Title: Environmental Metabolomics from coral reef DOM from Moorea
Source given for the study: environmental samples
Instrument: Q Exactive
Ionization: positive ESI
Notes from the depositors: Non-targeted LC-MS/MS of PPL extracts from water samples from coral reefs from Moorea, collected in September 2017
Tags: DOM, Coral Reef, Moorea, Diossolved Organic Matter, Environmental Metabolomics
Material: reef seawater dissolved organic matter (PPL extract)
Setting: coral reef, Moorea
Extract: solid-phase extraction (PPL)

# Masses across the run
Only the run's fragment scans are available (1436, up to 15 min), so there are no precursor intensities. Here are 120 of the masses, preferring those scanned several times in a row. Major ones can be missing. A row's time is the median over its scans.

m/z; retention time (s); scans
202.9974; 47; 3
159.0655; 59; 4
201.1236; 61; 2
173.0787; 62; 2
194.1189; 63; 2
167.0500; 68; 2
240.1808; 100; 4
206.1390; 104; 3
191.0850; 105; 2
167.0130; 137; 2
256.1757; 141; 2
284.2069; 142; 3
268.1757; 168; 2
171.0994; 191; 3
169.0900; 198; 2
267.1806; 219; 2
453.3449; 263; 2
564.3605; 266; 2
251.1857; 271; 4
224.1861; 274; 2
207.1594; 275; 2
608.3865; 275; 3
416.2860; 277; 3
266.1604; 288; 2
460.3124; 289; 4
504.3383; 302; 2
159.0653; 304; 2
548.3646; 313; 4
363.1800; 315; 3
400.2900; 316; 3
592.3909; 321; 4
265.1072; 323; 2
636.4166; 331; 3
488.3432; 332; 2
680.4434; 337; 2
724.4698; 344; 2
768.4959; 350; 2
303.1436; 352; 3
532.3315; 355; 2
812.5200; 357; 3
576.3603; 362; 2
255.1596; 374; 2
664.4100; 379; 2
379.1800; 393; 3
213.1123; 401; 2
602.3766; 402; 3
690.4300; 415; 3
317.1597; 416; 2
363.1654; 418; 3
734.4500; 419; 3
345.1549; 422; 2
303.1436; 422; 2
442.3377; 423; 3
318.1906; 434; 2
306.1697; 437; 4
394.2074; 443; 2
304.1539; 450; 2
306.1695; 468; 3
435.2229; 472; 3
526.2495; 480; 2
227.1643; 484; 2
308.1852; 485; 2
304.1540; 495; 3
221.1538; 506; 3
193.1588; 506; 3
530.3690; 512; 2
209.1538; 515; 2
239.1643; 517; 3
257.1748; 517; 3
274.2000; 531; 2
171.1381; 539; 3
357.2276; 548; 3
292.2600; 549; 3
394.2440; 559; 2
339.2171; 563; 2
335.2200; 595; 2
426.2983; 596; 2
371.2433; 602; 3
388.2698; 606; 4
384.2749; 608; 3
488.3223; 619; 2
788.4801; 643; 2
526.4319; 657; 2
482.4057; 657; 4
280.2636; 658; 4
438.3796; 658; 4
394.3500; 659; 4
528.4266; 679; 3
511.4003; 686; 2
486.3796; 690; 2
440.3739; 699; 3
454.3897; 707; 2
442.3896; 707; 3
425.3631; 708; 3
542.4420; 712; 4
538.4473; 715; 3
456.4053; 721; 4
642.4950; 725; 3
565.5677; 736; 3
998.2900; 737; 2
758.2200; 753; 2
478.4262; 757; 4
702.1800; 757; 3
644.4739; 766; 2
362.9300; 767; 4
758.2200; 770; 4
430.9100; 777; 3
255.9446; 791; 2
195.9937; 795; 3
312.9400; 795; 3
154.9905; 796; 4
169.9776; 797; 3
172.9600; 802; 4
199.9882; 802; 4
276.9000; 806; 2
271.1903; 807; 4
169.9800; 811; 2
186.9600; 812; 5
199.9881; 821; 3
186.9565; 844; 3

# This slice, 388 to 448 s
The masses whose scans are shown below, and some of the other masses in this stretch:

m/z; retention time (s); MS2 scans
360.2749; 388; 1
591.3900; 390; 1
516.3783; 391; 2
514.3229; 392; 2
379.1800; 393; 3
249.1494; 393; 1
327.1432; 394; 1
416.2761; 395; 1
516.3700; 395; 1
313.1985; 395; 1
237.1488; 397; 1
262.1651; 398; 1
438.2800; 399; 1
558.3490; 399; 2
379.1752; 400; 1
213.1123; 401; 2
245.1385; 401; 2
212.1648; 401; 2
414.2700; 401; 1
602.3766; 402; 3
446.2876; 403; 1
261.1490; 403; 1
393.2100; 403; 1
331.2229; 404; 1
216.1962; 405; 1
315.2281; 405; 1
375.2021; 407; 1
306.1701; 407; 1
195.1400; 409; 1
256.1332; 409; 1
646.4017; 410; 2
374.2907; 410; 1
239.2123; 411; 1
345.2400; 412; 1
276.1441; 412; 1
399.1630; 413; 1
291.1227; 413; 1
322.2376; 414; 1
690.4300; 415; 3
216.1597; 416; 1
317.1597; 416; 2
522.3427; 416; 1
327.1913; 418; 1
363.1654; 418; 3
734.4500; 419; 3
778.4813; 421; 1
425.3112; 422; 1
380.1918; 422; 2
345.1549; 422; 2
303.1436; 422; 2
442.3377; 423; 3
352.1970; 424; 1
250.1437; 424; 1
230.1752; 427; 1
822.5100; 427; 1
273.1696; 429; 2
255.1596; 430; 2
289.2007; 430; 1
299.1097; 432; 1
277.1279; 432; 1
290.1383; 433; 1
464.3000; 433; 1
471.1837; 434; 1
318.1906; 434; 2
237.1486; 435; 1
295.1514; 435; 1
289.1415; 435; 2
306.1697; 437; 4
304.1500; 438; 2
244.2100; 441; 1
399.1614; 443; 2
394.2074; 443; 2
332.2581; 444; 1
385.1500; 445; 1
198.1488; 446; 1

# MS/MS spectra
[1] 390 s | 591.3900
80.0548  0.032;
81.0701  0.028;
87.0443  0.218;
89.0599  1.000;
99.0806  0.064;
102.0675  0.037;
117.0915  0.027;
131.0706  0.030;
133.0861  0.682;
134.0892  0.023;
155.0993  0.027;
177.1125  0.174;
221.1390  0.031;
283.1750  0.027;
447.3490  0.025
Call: Candidate ion formulas, none certain: C34H55O8+ 0.84. If right, neutral C34H54O8, [M+H]+. Under C34H55O8+: assigned product ions: 99.0806 C6H11O+, 87.0443 C4H7O2+. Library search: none.

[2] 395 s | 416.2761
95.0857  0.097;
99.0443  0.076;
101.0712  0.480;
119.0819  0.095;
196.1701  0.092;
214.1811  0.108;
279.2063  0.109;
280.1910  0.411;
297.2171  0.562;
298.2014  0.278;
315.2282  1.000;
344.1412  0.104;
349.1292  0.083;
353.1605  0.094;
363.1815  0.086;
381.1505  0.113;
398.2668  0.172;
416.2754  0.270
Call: C20H38N3O6+; most likely C20H37N3O6 as [M+H]+. No structure assigned. This scan alone may not settle the call. Confidence 0.79.
Peak assignments: 95.0857 C7H11+; 99.0443 C5H7O2+; 101.0712 C4H9N2O+; 119.0819 C4H11N2O2+; 196.1701 C12H22NO+; 214.1811 C12H24NO2+; 279.2063 C16H27N2O2+; 280.1910 C16H26NO3+; 297.2171 C16H29N2O3+; 298.2014 C16H28NO4+; 315.2282 C16H31N2O4+; 398.2668 C20H36N3O5+ loss of H2O; 416.2754 C20H38N3O6+ precursor

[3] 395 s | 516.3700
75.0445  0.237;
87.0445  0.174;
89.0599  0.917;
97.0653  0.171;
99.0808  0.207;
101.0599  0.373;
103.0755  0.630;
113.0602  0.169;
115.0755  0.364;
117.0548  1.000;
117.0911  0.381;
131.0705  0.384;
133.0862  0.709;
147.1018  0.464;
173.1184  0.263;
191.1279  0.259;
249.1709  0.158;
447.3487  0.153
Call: Fragments with one fitting formula: 147.1018 C7H15O3+, 133.0862 C6H13O3+, 131.0705 C6H11O3+, 117.0911 C6H13O2+, 117.0548 C5H9O3+, 115.0755 C6H11O2+, 113.0602 C6H9O2+, 103.0755 C5H11O2+, 101.0599 C5H9O2+, 99.0808 C6H11O+, 97.0653 C6H9O+, 89.0599 C4H9O2+, 87.0445 C4H7O2+, 75.0445 C3H7O2+. Formula: undetermined. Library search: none.

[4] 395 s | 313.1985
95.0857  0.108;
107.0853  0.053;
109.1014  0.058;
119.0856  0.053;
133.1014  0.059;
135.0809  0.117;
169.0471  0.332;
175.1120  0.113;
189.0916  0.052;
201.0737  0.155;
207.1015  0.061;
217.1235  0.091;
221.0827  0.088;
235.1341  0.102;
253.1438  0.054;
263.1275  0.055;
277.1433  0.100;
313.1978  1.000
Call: Fragments with one fitting formula: 133.1014 C10H13+, 119.0856 C9H11+, 109.1014 C8H13+, 107.0853 C8H11+, 95.0857 C7H11+. Formula: undetermined. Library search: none.

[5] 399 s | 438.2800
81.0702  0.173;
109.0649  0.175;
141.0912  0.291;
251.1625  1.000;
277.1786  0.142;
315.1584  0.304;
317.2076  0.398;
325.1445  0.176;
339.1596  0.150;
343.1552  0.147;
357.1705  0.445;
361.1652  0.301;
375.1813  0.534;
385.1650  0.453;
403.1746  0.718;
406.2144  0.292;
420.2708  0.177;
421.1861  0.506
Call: Fragments with one fitting formula: 141.0912 C8H13O2+, 109.0649 C7H9O+, 81.0702 C6H9+. Formula: undetermined. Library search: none.

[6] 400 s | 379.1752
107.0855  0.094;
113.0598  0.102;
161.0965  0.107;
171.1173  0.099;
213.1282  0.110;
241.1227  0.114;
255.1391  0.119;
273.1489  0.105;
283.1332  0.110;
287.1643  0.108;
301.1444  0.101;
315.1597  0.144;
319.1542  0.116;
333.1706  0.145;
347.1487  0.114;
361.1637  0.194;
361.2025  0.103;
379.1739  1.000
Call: C20H27O7+; most likely C20H26O7 as [M+H]+. No structure assigned. Confidence 0.89.
Peak assignments: 107.0855 C8H11+; 113.0598 C6H9O2+; 161.0965 C11H13O+; 171.1173 C13H15+; 213.1282 C15H17O+; 241.1227 C16H17O2+; 255.1391 C17H19O2+; 273.1489 C17H21O3+; 283.1332 C18H19O3+; 287.1643 C18H23O3+ loss of C2H4O4; 301.1444 C18H21O4+ loss of C2H6O3; 315.1597 C19H23O4+ loss of CH2O2 + H2O; 319.1542 C18H23O5+ loss of C2H4O2; 333.1706 C19H25O5+ loss of CH2O2; 347.1487 C19H23O6+ loss of CH4O; 361.1637 C20H25O6+ loss of H2O; 379.1739 C20H27O7+ precursor

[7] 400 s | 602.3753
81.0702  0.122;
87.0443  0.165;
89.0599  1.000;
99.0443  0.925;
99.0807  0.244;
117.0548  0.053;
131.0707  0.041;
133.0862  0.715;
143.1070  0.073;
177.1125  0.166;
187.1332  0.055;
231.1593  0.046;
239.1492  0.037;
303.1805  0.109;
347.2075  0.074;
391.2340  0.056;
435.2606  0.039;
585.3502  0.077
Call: C27H56NO13+; most likely C27H52O13 as [M+NH4]+. No structure assigned. Confidence 1.00.
Peak assignments: 81.0702 C6H9+; 87.0443 C4H7O2+; 89.0599 C4H9O2+; 99.0443 C5H7O2+; 99.0807 C6H11O+; 117.0548 C5H9O3+; 131.0707 C6H11O3+; 133.0862 C6H13O3+; 143.1070 C8H15O2+; 177.1125 C8H17O4+; 187.1332 C10H19O3+; 231.1593 C12H23O4+; 303.1805 C15H27O6+; 585.3502 C27H53O13+ loss of NH3

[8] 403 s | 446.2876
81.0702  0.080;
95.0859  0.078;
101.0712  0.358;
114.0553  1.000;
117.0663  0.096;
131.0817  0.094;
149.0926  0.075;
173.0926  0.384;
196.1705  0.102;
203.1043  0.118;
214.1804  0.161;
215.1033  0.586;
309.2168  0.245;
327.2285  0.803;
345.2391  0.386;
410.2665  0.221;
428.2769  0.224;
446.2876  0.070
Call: Tentative composition C21H40N3O7+. Confidence 0.72.
Peak assignments: 81.0702 C6H9+; 95.0859 C7H11+; 101.0712 C4H9N2O+; 114.0553 C5H8NO2+; 117.0663 C4H9N2O2+; 131.0817 C5H11N2O2+; 149.0926 C5H13N2O3+; 173.0926 C7H13N2O3+; 196.1705 C12H22NO+; 214.1804 C12H24NO2+; 215.1033 C9H15N2O4+; 309.2168 C17H29N2O3+; 327.2285 C17H31N2O4+; 345.2391 C17H33N2O5+; 410.2665 C21H36N3O5+ loss of 2 H2O; 428.2769 C21H38N3O6+ loss of H2O; 446.2876 C21H40N3O7+ precursor

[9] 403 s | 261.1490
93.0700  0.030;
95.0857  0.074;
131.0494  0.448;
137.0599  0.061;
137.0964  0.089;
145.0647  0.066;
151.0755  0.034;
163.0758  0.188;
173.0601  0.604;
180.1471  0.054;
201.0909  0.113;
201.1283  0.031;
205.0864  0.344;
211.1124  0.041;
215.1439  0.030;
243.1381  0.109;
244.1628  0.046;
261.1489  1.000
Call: Ion formula C16H21O3+; adduct and structure open. Confidence 1.00.
Peak assignments: 93.0700 C7H9+; 95.0857 C7H11+; 131.0494 C9H7O+; 137.0599 C8H9O2+; 137.0964 C9H13O+; 145.0647 C10H9O+; 151.0755 C9H11O2+; 163.0758 C10H11O2+ loss of C6H10O; 173.0601 C11H9O2+ loss of C5H12O; 201.0909 C13H13O2+ loss of C3H8O; 201.1283 C14H17O+ loss of C2H4O2; 205.0864 C12H13O3+ loss of C4H8; 211.1124 C15H15O+; 215.1439 C15H19O+ loss of CH2O2; 243.1381 C16H19O2+ loss of H2O; 261.1489 C16H21O3+ precursor

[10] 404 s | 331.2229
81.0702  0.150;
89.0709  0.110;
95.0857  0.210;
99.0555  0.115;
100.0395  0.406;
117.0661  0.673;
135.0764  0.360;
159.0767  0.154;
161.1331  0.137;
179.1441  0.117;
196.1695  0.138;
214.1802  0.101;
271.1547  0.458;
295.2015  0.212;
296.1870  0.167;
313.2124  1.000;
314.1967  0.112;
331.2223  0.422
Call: C16H31N2O5+; most likely C16H30N2O5 as [M+H]+. No structure assigned. Confidence 0.89. Likely class: Carboxylic acids and derivatives.
Peak assignments: 81.0702 C6H9+; 89.0709 C3H9N2O+; 95.0857 C7H11+; 99.0555 C4H7N2O+; 100.0395 C4H6NO2+; 117.0661 C4H9N2O2+; 135.0764 C4H11N2O3+; 159.0767 C6H11N2O3+; 161.1331 C12H17+; 179.1441 C12H19O+; 196.1695 C12H22NO+; 214.1802 C12H24NO2+; 271.1547 C14H23O5+ loss of C2H8N2; 295.2015 C16H27N2O3+ loss of 2 H2O; 296.1870 C16H26NO4+ loss of H2O + NH3; 313.2124 C16H29N2O4+ loss of H2O; 314.1967 C16H28NO5+ loss of NH3; 331.2223 C16H31N2O5+ precursor

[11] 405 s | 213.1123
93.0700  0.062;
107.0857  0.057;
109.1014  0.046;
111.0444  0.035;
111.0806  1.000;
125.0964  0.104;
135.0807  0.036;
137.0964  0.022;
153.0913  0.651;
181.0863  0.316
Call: Ion formula C11H17O4+; adduct and structure open. Confidence 1.00.
Peak assignments: 93.0700 C7H9+; 107.0857 C8H11+; 109.1014 C8H13+; 111.0806 C7H11O+; 125.0964 C8H13O+ loss of C3H4O3; 153.0913 C9H13O2+ loss of C2H4O2; 181.0863 C10H13O3+ loss of CH4O

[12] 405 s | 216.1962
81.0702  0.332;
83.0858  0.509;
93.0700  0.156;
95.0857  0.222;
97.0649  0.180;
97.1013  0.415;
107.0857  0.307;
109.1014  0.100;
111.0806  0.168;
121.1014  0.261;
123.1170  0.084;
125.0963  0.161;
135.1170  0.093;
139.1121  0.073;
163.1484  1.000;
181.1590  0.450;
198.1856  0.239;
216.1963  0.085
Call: Ion formula C12H26NO2+; adduct and structure open. Confidence 1.00.
Peak assignments: 81.0702 C6H9+; 83.0858 C6H11+; 93.0700 C7H9+; 95.0857 C7H11+; 97.0649 C6H9O+; 97.1013 C7H13+; 107.0857 C8H11+; 109.1014 C8H13+; 111.0806 C7H11O+; 121.1014 C9H13+; 123.1170 C9H15+; 135.1170 C10H15+; 139.1121 C9H15O+; 163.1484 C12H19+ loss of 2 H2O + NH3; 181.1590 C12H21O+ loss of H2O + NH3; 198.1856 C12H24NO+ loss of H2O; 216.1963 C12H26NO2+ precursor

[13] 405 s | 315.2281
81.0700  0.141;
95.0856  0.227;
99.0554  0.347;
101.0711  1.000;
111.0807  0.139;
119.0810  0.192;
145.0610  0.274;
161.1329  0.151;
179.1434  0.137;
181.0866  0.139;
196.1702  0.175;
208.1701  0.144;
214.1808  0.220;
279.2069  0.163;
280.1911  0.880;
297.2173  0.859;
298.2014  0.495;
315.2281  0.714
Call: C16H31N2O4+; most likely C16H30N2O4 as [M+H]+. No structure assigned. Confidence 0.79.
Peak assignments: 81.0700 C6H9+; 95.0856 C7H11+; 99.0554 C4H7N2O+; 101.0711 C4H9N2O+; 111.0807 C7H11O+; 119.0810 C4H11N2O2+; 145.0610 C5H9N2O3+; 161.1329 C12H17+; 179.1434 C12H19O+; 196.1702 C12H22NO+; 208.1701 C13H22NO+; 214.1808 C12H24NO2+; 279.2069 C16H27N2O2+ loss of 2 H2O; 280.1911 C16H26NO3+ loss of H2O + NH3; 297.2173 C16H29N2O3+ loss of H2O; 298.2014 C16H28NO4+ loss of NH3; 315.2281 C16H31N2O4+ precursor
Ranked candidates for C16H30N2O4 [M+H]+: CCCCCCC=CCC(O)CC(=O)NC(CCN)C(=O)O (in silico) 17%; something else 83%

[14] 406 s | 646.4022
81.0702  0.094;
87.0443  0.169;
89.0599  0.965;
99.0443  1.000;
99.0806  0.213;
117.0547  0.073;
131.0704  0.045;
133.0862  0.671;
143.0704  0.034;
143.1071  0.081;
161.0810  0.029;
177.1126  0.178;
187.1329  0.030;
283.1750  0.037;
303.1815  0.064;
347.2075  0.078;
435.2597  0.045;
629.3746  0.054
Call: C29H60NO14+; most likely C29H56O14 as [M+NH4]+. No structure assigned. Confidence 0.98. Likely class: Carboxylic acids and derivatives.
Peak assignments: 81.0702 C6H9+; 87.0443 C4H7O2+; 89.0599 C4H9O2+; 99.0443 C5H7O2+; 99.0806 C6H11O+; 117.0547 C5H9O3+; 131.0704 C6H11O3+; 133.0862 C6H13O3+; 143.1071 C8H15O2+; 177.1126 C8H17O4+; 303.1815 C15H27O6+; 347.2075 C17H31O7+; 629.3746 C29H57O14+ loss of NH3
Ranked candidates for C29H56O14 [M+NH4]+: C#CCOCCOCCOCCOCCOCCOCCOCCOCCOCCOCCOCCOCCOCCO 21%; something else 79%

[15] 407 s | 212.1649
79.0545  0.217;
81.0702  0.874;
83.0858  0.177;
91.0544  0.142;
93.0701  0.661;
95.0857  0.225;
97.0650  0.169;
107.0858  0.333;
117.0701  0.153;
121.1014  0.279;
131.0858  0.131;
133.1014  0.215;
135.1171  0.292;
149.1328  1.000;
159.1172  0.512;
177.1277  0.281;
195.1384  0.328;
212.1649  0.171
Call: Ion formula C12H22NO2+; adduct and structure open. Confidence 1.00.
Peak assignments: 79.0545 C6H7+; 81.0702 C6H9+; 83.0858 C6H11+; 91.0544 C7H7+; 93.0701 C7H9+; 95.0857 C7H11+; 97.0650 C6H9O+; 107.0858 C8H11+; 117.0701 C9H9+; 121.1014 C9H13+ loss of C3H9NO2; 131.0858 C10H11+; 133.1014 C10H13+; 135.1171 C10H15+ loss of C2H7NO2; 149.1328 C11H17+ loss of CH5NO2; 159.1172 C12H15+ loss of 2 H2O + NH3; 177.1277 C12H17O+ loss of H2O + NH3; 195.1384 C12H19O2+ loss of NH3; 212.1649 C12H22NO2+ precursor

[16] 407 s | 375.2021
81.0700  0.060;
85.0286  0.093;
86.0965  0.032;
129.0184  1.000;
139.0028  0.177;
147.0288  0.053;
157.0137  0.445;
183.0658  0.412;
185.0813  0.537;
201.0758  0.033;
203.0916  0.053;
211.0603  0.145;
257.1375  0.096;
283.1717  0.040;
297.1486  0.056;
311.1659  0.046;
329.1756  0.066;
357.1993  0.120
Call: C18H31O8+; most likely C18H30O8 as [M+H]+. No structure assigned. Confidence 0.89. Likely class: Carboxylic acids and derivatives.
Peak assignments: 81.0700 C6H9+; 85.0286 C4H5O2+; 129.0184 C5H5O4+; 147.0288 C5H7O5+; 157.0137 C6H5O5+; 183.0658 C9H11O4+; 185.0813 C9H13O4+; 203.0916 C9H15O5+

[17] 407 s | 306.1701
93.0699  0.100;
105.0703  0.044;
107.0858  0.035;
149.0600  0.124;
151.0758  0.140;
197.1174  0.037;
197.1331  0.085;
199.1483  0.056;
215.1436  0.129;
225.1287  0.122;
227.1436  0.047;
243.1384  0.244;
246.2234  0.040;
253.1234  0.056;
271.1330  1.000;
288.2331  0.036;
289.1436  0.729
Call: C17H24NO4+; most likely C17H20O4 as [M+NH4]+. No structure assigned. Confidence 0.96.
Peak assignments: 93.0699 C7H9+; 105.0703 C8H9+; 149.0600 C9H9O2+; 151.0758 C9H11O2+; 197.1331 C15H17+; 199.1483 C15H19+; 215.1436 C15H19O+ loss of C2H5NO3; 227.1436 C16H19O+ loss of CH5NO3; 243.1384 C16H19O2+ loss of CH5NO2; 253.1234 C17H17O2+ loss of 2 H2O + NH3; 271.1330 C17H19O3+ loss of H2O + NH3; 289.1436 C17H21O4+ loss of NH3

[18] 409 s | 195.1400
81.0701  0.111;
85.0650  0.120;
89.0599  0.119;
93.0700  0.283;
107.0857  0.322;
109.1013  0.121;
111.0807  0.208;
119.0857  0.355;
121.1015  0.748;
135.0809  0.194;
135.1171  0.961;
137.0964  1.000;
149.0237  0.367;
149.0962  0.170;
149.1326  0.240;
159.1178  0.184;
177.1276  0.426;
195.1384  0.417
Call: Ion formula C12H19O2+; adduct and structure open. Confidence 0.92.
Peak assignments: 81.0701 C6H9+; 85.0650 C5H9O+; 93.0700 C7H9+; 107.0857 C8H11+ loss of C4H8O2; 109.1013 C8H13+ loss of C4H6O2; 111.0807 C7H11O+ loss of C5H8O; 119.0857 C9H11+ loss of C3H8O2; 121.1015 C9H13+ loss of C3H6O2; 135.0809 C9H11O+ loss of C3H8O; 135.1171 C10H15+ loss of C2H4O2; 137.0964 C9H13O+ loss of C3H6O; 149.0962 C10H13O+ loss of C2H6O; 149.1326 C11H17+ loss of CH2O2; 159.1178 C12H15+ loss of 2 H2O; 177.1276 C12H17O+ loss of H2O; 195.1384 C12H19O2+ precursor

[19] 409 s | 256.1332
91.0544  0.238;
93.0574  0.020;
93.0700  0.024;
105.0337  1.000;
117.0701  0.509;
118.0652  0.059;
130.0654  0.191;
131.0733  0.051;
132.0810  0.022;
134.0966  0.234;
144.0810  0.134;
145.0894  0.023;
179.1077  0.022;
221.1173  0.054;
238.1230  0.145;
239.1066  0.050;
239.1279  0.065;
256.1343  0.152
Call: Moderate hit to N-Benzoyl-L-phenylalaninol, O=C(NC(CO)Cc1ccccc1)c1ccccc1; C16H17NO2 as [M+H]+. The formula is firmer than the structure. (Benzene and substituted derivatives).
Peak assignments: 91.0544 C7H7+; 105.0337 C7H5O+; 117.0701 C9H9+; 134.0966 C9H12N+; 238.1230 C16H16NO+ loss of H2O; 239.1066 C16H15O2+ loss of NH3; 256.1343 C16H18NO2+ precursor

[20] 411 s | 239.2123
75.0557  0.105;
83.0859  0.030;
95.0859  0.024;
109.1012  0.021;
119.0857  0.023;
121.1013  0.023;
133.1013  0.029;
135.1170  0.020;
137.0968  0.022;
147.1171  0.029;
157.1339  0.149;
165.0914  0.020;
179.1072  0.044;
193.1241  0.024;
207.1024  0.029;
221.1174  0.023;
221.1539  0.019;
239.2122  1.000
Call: C14H27N2O+; most likely C14H26N2O as [M+H]+. No structure assigned. Confidence 0.72.
Peak assignments: 75.0557 C2H7N2O+; 83.0859 C6H11+; 95.0859 C7H11+; 109.1012 C8H13+; 119.0857 C9H11+; 121.1013 C9H13+; 135.1170 C10H15+; 137.0968 C9H13O+; 147.1171 C11H15+; 157.1339 C8H17N2O+ loss of C6H10; 239.2122 C14H27N2O+ precursor

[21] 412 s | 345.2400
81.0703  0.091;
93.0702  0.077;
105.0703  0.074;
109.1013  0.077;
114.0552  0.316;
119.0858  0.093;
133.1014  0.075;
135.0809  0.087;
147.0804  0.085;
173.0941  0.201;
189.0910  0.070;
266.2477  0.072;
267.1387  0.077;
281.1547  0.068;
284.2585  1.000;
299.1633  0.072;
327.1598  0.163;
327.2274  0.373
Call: Tentative composition C17H33N2O5+. This scan alone may not settle the call.

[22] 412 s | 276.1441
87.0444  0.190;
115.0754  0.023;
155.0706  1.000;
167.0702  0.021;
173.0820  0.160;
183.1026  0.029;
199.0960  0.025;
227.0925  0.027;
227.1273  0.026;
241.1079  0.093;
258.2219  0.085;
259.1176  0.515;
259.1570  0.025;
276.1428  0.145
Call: Ion formula C12H22NO6+; adduct and structure open. Confidence 1.00.
Peak assignments: 87.0444 C4H7O2+; 155.0706 C8H11O3+; 173.0820 C8H13O4+; 241.1079 C12H17O5+ loss of H2O + NH3; 259.1176 C12H19O6+ loss of NH3; 276.1428 C12H22NO6+ precursor

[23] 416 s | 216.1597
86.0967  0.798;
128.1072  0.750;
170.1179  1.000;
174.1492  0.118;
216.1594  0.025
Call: Ethyl 3-(N-butylacetamido)propionate, CCCCN(CCC(=O)OCC)C(C)=O; C11H21NO3, [M+H]+. No standard was run. Confidence 0.96. Likely class: Carboxylic acids and derivatives.
Peak assignments: 86.0967 C5H12N+; 128.1072 C7H14NO+ from *CN(CCCC)C(C)=O; 170.1179 C9H16NO2+ loss of C2H6O; 174.1492 C9H20NO2+ loss of C2H2O; 216.1594 C11H22NO3+ precursor
Ranked candidates for C11H21NO3 [M+H]+: Ethyl 3-(N-butylacetamido)propionate, CCCCN(CCC(=O)OCC)C(C)=O 96%; something else 4%

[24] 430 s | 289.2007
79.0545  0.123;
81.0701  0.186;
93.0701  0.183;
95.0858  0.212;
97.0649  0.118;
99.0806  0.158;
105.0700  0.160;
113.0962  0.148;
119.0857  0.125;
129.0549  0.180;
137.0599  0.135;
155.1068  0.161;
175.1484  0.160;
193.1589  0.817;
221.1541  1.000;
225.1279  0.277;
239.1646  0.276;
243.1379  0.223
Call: C15H29O5+; most likely C15H28O5 as [M+H]+. No structure assigned. Confidence 0.97.
Peak assignments: 79.0545 C6H7+; 81.0701 C6H9+; 93.0701 C7H9+; 95.0858 C7H11+; 97.0649 C6H9O+; 99.0806 C6H11O+; 105.0700 C8H9+; 113.0962 C7H13O+; 119.0857 C9H11+; 129.0549 C6H9O3+; 137.0599 C8H9O2+; 155.1068 C9H15O2+; 175.1484 C13H19+; 193.1589 C13H21O+; 221.1541 C14H21O2+; 239.1646 C14H23O3+

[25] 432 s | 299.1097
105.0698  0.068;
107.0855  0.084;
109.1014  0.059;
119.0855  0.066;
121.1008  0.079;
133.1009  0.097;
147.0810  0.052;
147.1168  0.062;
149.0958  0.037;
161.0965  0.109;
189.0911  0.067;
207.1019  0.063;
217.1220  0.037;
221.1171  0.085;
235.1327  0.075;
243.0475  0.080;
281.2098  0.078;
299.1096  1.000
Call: C12H20NaO7+; most likely C12H20O7 as [M+Na]+. No structure assigned. Another ion of the same compound would help confirm this. Confidence 0.73.
Peak assignments: 105.0698 C8H9+; 107.0855 C8H11+; 109.1014 C8H13+; 119.0855 C9H11+; 121.1008 C9H13+; 133.1009 C10H13+; 147.0810 C10H11O+; 147.1168 C11H15+; 149.0958 C10H13O+; 161.0965 C11H13O+; 207.1019 C12H15O3+; 243.0475 C8H12NaO7+ loss of C4H8; 299.1096 C12H20NaO7+ precursor

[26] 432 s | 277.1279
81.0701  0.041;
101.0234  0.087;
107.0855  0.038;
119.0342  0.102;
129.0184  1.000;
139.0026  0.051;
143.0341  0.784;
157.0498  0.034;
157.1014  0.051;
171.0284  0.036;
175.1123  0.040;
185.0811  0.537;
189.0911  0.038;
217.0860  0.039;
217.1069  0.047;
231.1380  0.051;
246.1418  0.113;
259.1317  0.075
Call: Comes out with scan 25, and the two masses fit one molecule, C12H20O7, as [M+Na]+ there and [M+H]+ here. [M+H]+ of C12H20O7; a weak lead is CCCCOC(=O)CC(O)(CC(=O)OC)C(=O)OC or something close to it. Confidence 0.52. Likely class: Carboxylic acids and derivatives.
Peak assignments: 81.0701 C6H9+; 101.0234 C4H5O3+; 119.0342 C4H7O4+; 129.0184 C5H5O4+; 143.0341 C6H7O4+; 185.0811 C9H13O4+ loss of C3H8O3; 217.1069 C10H17O5+ loss of C2H4O2
Ranked candidates for C12H20O7 [M+H]+: CCCCOC(=O)CC(O)(CC(=O)OC)C(=O)OC 27%; something else 73%

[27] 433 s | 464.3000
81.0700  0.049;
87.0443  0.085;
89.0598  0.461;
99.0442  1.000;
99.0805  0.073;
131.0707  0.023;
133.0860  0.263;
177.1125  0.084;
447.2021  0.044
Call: Fragments with one fitting formula: 133.0860 C6H13O3+, 99.0805 C6H11O+, 99.0442 C5H7O2+, 89.0598 C4H9O2+, 87.0443 C4H7O2+. Candidate ion formulas, none certain: C26H42NO6+ 0.22. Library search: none.

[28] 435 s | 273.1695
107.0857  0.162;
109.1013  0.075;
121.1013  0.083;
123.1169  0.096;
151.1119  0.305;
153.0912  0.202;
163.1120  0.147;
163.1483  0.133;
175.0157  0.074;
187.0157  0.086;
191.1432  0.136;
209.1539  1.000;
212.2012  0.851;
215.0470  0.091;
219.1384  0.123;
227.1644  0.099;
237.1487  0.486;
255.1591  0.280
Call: C14H25O5+; most likely C14H24O5 as [M+H]+. No structure assigned. Confidence 0.87.
Peak assignments: 107.0857 C8H11+; 109.1013 C8H13+; 121.1013 C9H13+; 123.1169 C9H15+; 151.1119 C10H15O+; 153.0912 C9H13O2+; 163.1120 C11H15O+; 163.1483 C12H19+; 191.1432 C13H19O+; 209.1539 C13H21O2+ loss of CH2O2 + H2O; 219.1384 C14H19O2+ loss of 3 H2O; 227.1644 C13H23O3+ loss of CH2O2; 237.1487 C14H21O3+ loss of 2 H2O; 255.1591 C14H23O4+ loss of H2O

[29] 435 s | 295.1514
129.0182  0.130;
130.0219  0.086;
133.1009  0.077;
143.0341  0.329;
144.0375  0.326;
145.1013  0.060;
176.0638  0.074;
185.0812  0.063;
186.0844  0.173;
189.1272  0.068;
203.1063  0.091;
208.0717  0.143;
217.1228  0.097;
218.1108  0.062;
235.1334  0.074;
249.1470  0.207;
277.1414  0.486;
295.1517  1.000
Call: Tentative composition C14H24NaO5+. This scan alone may not settle the call. Confidence 0.70.
Peak assignments: 129.0182 C5H5O4+; 133.1009 C10H13+; 143.0341 C6H7O4+; 145.1013 C11H13+; 185.0812 C9H13O4+; 189.1272 C13H17O+; 203.1063 C13H15O2+; 217.1228 C14H17O2+; 235.1334 C14H19O3+; 249.1470 C13H22NaO3+ loss of CH2O2; 277.1414 C14H22NaO4+ loss of H2O; 295.1517 C14H24NaO5+ precursor

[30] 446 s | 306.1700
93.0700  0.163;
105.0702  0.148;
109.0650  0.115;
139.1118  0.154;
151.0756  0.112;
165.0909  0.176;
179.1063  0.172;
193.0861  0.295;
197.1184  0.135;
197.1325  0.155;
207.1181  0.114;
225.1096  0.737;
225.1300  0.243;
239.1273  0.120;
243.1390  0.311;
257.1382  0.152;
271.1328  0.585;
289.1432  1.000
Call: C17H24NO4+; most likely C17H20O4 as [M+NH4]+. No structure assigned. Confidence 0.98.
Peak assignments: 93.0700 C7H9+; 105.0702 C8H9+; 109.0650 C7H9O+; 139.1118 C9H15O+; 151.0756 C9H11O2+; 165.0909 C10H13O2+; 179.1063 C11H15O2+; 193.0861 C11H13O3+; 197.1184 C11H17O3+; 197.1325 C15H17+; 239.1273 C13H19O4+ loss of C4H5N; 243.1390 C16H19O2+ loss of CH5NO2; 271.1328 C17H19O3+ loss of H2O + NH3; 289.1432 C17H21O4+ loss of NH3

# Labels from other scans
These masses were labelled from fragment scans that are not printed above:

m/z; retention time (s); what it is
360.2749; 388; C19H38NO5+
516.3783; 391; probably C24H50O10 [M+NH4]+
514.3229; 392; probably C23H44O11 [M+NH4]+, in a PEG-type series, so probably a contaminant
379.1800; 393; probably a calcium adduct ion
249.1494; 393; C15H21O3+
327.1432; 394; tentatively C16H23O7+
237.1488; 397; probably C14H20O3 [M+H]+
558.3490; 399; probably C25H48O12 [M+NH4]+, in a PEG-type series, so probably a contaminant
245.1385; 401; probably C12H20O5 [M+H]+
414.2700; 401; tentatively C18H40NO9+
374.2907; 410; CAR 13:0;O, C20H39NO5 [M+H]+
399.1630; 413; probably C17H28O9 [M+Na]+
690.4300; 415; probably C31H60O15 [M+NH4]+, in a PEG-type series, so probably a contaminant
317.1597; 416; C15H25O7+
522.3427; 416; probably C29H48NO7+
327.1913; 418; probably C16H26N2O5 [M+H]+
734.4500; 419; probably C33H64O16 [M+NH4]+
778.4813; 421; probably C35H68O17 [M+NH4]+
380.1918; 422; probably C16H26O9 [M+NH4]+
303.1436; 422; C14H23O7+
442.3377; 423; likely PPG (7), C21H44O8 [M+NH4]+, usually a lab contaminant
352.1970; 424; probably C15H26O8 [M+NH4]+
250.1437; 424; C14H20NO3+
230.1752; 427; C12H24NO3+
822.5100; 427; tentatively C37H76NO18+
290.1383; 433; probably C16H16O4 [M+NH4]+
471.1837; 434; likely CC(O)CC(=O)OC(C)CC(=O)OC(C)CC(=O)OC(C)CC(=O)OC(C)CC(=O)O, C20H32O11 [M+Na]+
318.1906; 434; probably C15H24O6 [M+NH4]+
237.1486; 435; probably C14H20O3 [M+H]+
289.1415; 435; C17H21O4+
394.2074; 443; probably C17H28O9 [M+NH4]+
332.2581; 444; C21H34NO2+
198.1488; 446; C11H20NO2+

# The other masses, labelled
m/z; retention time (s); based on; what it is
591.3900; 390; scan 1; not assigned
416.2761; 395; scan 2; probably C20H37N3O6 [M+H]+
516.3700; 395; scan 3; not assigned
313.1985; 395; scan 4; not assigned
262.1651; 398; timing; probably [M+NH4]+ of the molecule that gives 245.1385 (C12H20O5)
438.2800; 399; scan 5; not assigned
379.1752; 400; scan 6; probably C20H26O7 [M+H]+
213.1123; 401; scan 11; C11H17O4+
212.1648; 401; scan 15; C12H22NO2+
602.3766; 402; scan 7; probably C27H52O13 [M+NH4]+, in a PEG-type series, so probably a contaminant
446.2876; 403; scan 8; tentatively C21H40N3O7+
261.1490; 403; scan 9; C16H21O3+
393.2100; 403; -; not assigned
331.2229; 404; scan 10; probably C16H30N2O5 [M+H]+
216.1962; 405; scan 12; C12H26NO2+
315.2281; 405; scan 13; probably C16H30N2O4 [M+H]+
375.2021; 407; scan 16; probably C18H30O8 [M+H]+
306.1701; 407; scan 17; probably C17H20O4 [M+NH4]+
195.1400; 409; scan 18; C12H19O2+
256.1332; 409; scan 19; tentatively N-Benzoyl-L-phenylalaninol or an isomer, C16H17NO2 [M+H]+
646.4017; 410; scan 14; probably C29H56O14 [M+NH4]+, in a PEG-type series, so probably a contaminant
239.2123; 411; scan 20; probably C14H26N2O [M+H]+
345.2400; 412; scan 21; tentatively C17H33N2O5+
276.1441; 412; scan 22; C12H22NO6+
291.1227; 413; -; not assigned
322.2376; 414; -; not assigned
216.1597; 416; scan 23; Ethyl 3-(N-butylacetamido)propionate, C11H21NO3 [M+H]+
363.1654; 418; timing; probably [M+H]+ of the molecule that gives 380.1918 (C16H26O9)
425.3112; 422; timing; probably [M+H]+ of the molecule that gives 442.3377 (likely PPG (7)), usually a lab contaminant
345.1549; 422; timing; probably [M+H-H2O]+ of the molecule that gives 380.1918 (C16H26O9)
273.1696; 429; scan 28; probably C14H24O5 [M+H]+
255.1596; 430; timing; probably [M+H-H2O]+ of the molecule that gives 273.1696 (C14H24O5)
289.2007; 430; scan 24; probably C15H28O5 [M+H]+
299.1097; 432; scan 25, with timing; probably [M+Na]+ of the molecule that gives 277.1279 (tentatively CCCCOC(=O)CC(O)(CC(=O)OC)C(=O)OC or an isomer), usually a lab contaminant
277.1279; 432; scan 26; tentatively CCCCOC(=O)CC(O)(CC(=O)OC)C(=O)OC or an isomer, C12H20O7 [M+H]+, usually a lab contaminant
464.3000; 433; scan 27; not assigned
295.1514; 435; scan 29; tentatively C14H24NaO5+
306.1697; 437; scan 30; probably C17H20O4 [M+NH4]+
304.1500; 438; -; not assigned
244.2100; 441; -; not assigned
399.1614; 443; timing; probably [M+Na]+ of the molecule that gives 394.2074 (C17H28O9)
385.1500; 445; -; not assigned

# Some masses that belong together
- At 401 s, 2 masses probably come from one molecule, C12H20O5: 245.1385 [M+H]+ and 262.1651 [M+NH4]+.
- At 422 s, 3 masses probably come from one molecule, C16H26O9: 380.1918 [M+NH4]+, 363.1654 [M+H]+ and 345.1549 [M+H-H2O]+.
- At 423 s, 2 masses probably come from one molecule, likely PPG (7) (C21H44O8), usually a lab contaminant: 442.3377 [M+NH4]+ and 425.3112 [M+H]+.
- At 429 s, 2 masses probably come from one molecule, C14H24O5: 273.1696 [M+H]+ and 255.1596 [M+H-H2O]+.
- At 432 s, 2 masses probably come from one molecule, tentatively CCCCOC(=O)CC(O)(CC(=O)OC)C(=O)OC or an isomer (C12H20O7), usually a lab contaminant: 277.1279 [M+H]+ and 299.1097 [M+Na]+.
- At 443 s, 2 masses probably come from one molecule, C17H28O9: 394.2074 [M+NH4]+ and 399.1614 [M+Na]+.